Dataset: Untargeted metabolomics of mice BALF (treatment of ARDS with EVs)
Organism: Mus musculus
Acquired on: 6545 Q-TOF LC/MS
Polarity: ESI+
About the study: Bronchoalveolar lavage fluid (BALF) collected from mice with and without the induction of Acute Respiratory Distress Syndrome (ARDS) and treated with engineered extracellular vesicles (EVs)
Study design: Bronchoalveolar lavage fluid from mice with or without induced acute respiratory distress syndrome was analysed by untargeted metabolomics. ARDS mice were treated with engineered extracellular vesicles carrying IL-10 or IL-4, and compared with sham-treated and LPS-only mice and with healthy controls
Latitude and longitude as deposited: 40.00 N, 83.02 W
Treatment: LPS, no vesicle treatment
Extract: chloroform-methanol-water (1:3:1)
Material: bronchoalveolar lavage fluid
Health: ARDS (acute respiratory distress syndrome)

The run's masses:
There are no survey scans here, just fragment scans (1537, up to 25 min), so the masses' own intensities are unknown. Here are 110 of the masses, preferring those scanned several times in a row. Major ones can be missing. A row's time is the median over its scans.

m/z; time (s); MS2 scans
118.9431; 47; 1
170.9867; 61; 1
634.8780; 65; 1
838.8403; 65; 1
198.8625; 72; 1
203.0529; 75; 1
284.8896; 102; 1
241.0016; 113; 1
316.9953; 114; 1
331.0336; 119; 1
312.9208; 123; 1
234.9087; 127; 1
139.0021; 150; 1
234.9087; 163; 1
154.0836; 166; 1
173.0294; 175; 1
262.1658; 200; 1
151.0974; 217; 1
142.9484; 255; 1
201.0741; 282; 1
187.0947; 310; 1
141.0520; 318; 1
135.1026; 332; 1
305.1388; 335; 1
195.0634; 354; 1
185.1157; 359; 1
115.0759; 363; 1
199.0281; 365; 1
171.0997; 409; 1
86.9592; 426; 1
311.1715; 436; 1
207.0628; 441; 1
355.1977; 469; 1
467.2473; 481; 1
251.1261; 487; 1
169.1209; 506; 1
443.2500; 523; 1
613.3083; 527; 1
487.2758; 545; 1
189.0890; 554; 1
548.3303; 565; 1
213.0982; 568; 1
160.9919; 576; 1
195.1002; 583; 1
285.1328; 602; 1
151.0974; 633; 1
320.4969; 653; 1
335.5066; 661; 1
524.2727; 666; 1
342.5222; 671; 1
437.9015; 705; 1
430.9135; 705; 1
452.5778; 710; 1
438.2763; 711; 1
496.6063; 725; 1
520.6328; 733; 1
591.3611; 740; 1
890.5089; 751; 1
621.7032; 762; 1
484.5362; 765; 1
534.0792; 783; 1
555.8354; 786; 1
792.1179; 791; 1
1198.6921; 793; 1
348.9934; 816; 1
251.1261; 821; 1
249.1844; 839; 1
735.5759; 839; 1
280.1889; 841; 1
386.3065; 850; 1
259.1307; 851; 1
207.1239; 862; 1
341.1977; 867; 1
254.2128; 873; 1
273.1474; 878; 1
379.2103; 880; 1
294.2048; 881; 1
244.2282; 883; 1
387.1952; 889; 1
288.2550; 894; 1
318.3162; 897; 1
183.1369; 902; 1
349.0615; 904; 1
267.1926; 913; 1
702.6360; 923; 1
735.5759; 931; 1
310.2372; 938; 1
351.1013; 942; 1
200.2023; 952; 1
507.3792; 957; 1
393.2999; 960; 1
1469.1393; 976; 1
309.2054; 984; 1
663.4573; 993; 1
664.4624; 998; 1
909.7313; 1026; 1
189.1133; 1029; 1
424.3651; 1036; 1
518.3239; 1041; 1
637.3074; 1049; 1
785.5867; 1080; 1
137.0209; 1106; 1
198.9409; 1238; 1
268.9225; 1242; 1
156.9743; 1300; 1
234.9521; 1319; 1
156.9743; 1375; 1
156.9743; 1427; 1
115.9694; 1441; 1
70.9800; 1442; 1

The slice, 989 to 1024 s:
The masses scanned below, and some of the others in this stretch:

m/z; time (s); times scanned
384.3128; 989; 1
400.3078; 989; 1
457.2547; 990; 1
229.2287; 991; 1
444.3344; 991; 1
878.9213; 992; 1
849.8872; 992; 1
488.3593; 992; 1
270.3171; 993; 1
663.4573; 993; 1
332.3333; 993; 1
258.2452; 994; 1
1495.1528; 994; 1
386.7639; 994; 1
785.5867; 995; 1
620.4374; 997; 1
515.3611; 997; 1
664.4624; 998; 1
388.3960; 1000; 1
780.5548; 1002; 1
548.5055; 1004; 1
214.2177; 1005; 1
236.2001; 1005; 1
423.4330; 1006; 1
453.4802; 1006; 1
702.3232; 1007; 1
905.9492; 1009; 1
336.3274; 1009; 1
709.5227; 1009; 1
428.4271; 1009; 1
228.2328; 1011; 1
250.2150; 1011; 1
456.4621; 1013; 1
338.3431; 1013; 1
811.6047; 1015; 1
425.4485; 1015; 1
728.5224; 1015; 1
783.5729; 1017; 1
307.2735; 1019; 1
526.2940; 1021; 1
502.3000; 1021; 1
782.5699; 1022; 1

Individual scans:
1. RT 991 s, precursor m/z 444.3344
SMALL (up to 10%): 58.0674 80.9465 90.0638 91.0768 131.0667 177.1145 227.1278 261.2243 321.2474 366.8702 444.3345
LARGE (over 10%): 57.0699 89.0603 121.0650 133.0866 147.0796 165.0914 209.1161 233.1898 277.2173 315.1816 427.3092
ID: Losses from the precursor: NH3 to 427.3092. [M+NH4]+ of C24H42O6, probably CC(C)(C)CC(C)(C)c1ccc(OCCOCCOCCOCCOCCO)cc1. Confidence 0.76. Likely class: Benzene and substituted derivatives.
Possible structures for C24H42O6 [M+NH4]+ (probability): CC(C)(C)CC(C)(C)c1ccc(OCCOCCOCCOCCOCCO)cc1: 0.76 | other: 0.24

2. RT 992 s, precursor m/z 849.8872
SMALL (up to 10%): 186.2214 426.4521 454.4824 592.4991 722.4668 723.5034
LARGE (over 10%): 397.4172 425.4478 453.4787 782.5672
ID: Tentative composition C54H113N4O2+. This ion alone may not settle the call. Confidence 0.50.

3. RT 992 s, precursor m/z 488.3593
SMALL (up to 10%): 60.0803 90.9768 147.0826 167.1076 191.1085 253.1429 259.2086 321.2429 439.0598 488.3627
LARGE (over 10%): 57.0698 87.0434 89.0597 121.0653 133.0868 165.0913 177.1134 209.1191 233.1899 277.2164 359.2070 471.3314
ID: Losses from the precursor: NH3 to 471.3314. [M+NH4]+ of C26H46O7, probably CC(C)(C)CC(C)(C)c1ccc(OCCOCCOCCOCCOCCOCCO)cc1. Confidence 0.78. Likely class: Benzene and substituted derivatives.
Possible structures for C26H46O7 [M+NH4]+ (probability): CC(C)(C)CC(C)(C)c1ccc(OCCOCCOCCOCCOCCOCCO)cc1: 0.78 | other: 0.22

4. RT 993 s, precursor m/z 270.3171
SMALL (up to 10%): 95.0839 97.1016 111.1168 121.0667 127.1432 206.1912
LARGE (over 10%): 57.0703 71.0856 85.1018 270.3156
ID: Assigned ions: 71.0856 C5H11+, 57.0703 C4H9+. Ion formula C18H40N+; adduct and structure open. Confidence 1.00. Likely class: Organonitrogen compounds.

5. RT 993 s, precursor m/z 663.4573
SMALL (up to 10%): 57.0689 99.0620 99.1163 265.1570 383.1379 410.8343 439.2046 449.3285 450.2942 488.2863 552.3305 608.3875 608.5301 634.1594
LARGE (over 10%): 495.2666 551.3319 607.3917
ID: Neutral losses: C4H8 (butene) to 607.3917. C42H63O4P, [M+H]+: Tris(2,4-di-tert-butylphenyl)phosphate or an isomer (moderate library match). CC(C)(C)c1ccc(OP(=O)(Oc2ccc(C(C)(C)C)cc2C(C)(C)C)Oc2ccc(C(C)(C)C)cc2C(C)(C)C)c(C(C)(C)C)c1

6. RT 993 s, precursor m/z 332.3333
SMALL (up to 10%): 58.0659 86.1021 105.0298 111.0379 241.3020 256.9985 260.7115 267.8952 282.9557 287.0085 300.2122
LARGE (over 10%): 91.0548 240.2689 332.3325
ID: Likely Benzyl-dimethyl-tetradecylammonium, CCCCCCCCCCCCCC[N+](C)(C)Cc1ccccc1 or a close isomer (C23H42N, [M]+). Confidence 0.90. Likely class: Benzene and substituted derivatives. A better scan would help confirm this.

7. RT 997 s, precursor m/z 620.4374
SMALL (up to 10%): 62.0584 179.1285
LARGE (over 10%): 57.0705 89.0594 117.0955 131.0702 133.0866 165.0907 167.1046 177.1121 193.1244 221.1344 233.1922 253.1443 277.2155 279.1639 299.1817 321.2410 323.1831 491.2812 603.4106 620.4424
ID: Ion formula C32H62NO10+; adduct and structure open. Confidence 1.00.

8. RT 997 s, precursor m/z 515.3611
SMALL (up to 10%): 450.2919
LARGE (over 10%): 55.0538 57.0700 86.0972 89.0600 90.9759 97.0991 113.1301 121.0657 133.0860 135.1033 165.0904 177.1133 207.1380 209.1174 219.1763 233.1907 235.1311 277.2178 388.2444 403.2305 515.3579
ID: No confident formula. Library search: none.

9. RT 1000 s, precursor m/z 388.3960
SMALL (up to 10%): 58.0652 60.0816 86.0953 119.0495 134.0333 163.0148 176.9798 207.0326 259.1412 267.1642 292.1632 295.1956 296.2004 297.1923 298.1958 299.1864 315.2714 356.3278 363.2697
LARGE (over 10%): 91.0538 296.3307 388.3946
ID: Ion formula C27H50N+; adduct and structure open. Confidence 1.00. Likely class: Benzene and substituted derivatives.

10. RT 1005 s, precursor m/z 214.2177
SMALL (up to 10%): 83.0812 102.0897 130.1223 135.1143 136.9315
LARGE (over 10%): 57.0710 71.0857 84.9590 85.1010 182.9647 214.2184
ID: Peaks explained: 71.0857 C5H11+, 57.0710 C4H9+. Ion formula C13H28NO+; adduct and structure open. Confidence 1.00.

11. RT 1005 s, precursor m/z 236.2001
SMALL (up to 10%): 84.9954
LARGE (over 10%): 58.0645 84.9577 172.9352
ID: Ion formula C13H27NNaO+; adduct and structure open. This ion alone may not settle the call.

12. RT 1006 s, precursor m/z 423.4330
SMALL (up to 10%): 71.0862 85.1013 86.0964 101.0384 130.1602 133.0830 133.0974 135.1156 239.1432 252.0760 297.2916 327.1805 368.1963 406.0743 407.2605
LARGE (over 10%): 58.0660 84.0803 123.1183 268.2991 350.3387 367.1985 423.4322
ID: Ion C27H55N2O+, likely [M+H]+ of C27H54N2O; structure open. Confidence 0.78.
Possible structures for C27H54N2O [M+H]+ (probability): N-(2,2,6,6-tetramethylpiperidin-4-yl)octadecanamide, CCCCCCCCCCCCCCCCCC(=O)NC1CC(C)(C)NC(C)(C)C1: 0.39 | other: 0.61

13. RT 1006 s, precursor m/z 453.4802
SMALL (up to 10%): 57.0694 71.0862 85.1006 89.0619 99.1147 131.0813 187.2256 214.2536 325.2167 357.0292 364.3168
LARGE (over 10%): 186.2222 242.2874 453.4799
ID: Tentatively 1-dodecyl-3-hexadecylurea, CCCCCCCCCCCCCCCCNC(=O)NCCCCCCCCCCCC or a related isomer (C29H60N2O, [M+H]+). Confidence 0.69. Likely class: Organic carbonic acids and derivatives. A better scan would help confirm this.

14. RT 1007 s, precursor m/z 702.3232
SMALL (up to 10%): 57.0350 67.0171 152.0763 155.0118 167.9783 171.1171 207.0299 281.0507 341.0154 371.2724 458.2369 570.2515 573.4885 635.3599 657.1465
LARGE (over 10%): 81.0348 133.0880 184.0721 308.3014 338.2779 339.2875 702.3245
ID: No confident formula. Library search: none.

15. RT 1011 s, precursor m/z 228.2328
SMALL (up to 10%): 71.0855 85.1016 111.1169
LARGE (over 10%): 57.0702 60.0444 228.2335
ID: Ion C14H30NO+, likely [M+H]+ of C14H29NO; structure open. Confidence 0.93.
Possible structures for C14H29NO [M+H]+ (probability): N-dodecylacetamide, CCCCCCCCCCCCNC(C)=O: 0.48 | other: 0.52

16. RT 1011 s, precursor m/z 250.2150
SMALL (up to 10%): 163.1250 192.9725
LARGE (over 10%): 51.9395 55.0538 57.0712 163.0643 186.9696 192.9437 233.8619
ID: Appears at about the same time as scan 15, and the two masses fit one molecule, C14H29NO, as [M+H]+ there and [M+Na]+ here. Going by this scan only: No confident formula. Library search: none.

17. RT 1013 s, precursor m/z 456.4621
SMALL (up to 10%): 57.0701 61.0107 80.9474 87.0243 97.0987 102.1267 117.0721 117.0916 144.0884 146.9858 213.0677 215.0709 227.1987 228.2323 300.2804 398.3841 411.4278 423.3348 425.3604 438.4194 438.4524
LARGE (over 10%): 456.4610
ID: Losses from the precursor: H2O to 438.4524. No confident formula. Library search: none.

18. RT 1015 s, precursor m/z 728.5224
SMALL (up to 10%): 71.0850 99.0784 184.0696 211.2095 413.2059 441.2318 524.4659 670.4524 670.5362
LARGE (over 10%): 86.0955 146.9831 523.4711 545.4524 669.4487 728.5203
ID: Assigned product ions: 669.4487 C35H67NaO8P+, 146.9831 C2H5NaO4P+, 86.0955 C5H12N+, 71.0850 C5H11+. Ion formula C38H76NNaO8P+; adduct and structure open. Confidence 0.96. Likely class: Glycerophospholipids.

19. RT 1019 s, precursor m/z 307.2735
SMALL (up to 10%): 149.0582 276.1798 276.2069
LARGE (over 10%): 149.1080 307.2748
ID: Ion formula C17H36N2NaO+; adduct and structure open. This ion alone may not settle the call.

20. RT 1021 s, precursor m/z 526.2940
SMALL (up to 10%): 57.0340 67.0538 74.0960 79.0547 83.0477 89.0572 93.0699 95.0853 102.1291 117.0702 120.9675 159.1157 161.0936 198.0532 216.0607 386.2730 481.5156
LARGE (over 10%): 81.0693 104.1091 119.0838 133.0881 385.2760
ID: LPE 22:6, C27H44NO7P, [M+H]+; lysophosphatidylethanolamine by its class-specific fragments. Double-bond position and branching are not determined.

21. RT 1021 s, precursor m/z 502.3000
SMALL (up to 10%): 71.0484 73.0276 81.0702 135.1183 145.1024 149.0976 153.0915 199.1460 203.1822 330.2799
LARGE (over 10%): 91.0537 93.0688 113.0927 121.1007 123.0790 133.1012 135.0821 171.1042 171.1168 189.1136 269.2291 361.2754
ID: No confident formula. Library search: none.

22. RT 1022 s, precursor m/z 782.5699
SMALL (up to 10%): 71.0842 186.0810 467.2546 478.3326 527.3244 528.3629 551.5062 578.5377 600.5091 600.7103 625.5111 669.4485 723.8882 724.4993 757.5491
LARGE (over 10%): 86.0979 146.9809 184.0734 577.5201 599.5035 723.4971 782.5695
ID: Ion formula C42H82NNaO8P+; adduct and structure open. Confidence 0.97. Likely class: Glycerophospholipids.

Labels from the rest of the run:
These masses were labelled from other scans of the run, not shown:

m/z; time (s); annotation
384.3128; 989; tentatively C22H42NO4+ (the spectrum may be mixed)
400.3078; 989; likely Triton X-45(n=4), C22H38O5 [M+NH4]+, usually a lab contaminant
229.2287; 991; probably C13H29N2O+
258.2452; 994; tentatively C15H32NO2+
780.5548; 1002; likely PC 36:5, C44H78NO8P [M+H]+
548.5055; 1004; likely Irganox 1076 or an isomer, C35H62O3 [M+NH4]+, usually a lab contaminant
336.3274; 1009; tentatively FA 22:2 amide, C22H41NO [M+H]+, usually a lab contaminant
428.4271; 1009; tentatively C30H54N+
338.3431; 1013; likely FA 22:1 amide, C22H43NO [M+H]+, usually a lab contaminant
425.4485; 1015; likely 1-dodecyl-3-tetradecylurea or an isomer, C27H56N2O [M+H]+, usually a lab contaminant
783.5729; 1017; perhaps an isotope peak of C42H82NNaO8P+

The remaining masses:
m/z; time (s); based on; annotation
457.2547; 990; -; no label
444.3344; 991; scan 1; likely CC(C)(C)CC(C)(C)c1ccc(OCCOCCOCCOCCOCCO)cc1, C24H42O6 [M+NH4]+, usually a lab contaminant
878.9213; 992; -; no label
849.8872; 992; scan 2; tentatively C54H113N4O2+
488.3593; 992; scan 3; likely CC(C)(C)CC(C)(C)c1ccc(OCCOCCOCCOCCOCCOCCO)cc1, C26H46O7 [M+NH4]+, usually a lab contaminant
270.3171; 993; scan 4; C18H40N+
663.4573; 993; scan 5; tentatively Tris(2,4-di-tert-butylphenyl)phosphate or an isomer, C42H63O4P [M+H]+, usually a lab contaminant
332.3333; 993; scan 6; likely Benzyl-dimethyl-tetradecylammonium or an isomer, C23H42N [M]+, usually a lab contaminant
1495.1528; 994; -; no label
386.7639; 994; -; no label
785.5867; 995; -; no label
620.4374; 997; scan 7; C32H62NO10+
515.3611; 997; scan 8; no label
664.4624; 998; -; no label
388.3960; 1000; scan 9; C27H50N+
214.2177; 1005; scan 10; C13H28NO+
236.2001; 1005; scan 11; probably C13H27NNaO+
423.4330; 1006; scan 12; probably C27H54N2O [M+H]+
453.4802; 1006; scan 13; tentatively 1-dodecyl-3-hexadecylurea or an isomer, C29H60N2O [M+H]+, usually a lab contaminant
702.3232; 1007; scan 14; no label
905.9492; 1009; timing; probably [2M+H]+ of the molecule that gives 453.4802 (tentatively 1-dodecyl-3-hexadecylurea or an isomer), usually a lab contaminant
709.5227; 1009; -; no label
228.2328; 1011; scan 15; probably C14H29NO [M+H]+
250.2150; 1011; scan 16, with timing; probably [M+Na]+ of the molecule that gives 228.2328 (C14H29NO)
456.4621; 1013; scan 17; no label
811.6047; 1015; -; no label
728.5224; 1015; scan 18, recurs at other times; C38H76NNaO8P+ (perhaps background, or a peak's tail)
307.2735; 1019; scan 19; probably C17H36N2NaO+
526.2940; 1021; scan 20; LPE 22:6, C27H44NO7P [M+H]+
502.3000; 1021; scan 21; no label
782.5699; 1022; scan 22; C42H82NNaO8P+

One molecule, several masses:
- At 1006 s, 2 masses probably come from one molecule, tentatively 1-dodecyl-3-hexadecylurea or an isomer (C29H60N2O), usually a lab contaminant: 453.4802 [M+H]+ and 905.9492 [2M+H]+.
- At 1011 s, 2 masses probably come from one molecule, C14H29NO: 228.2328 [M+H]+ and 250.2150 [M+Na]+.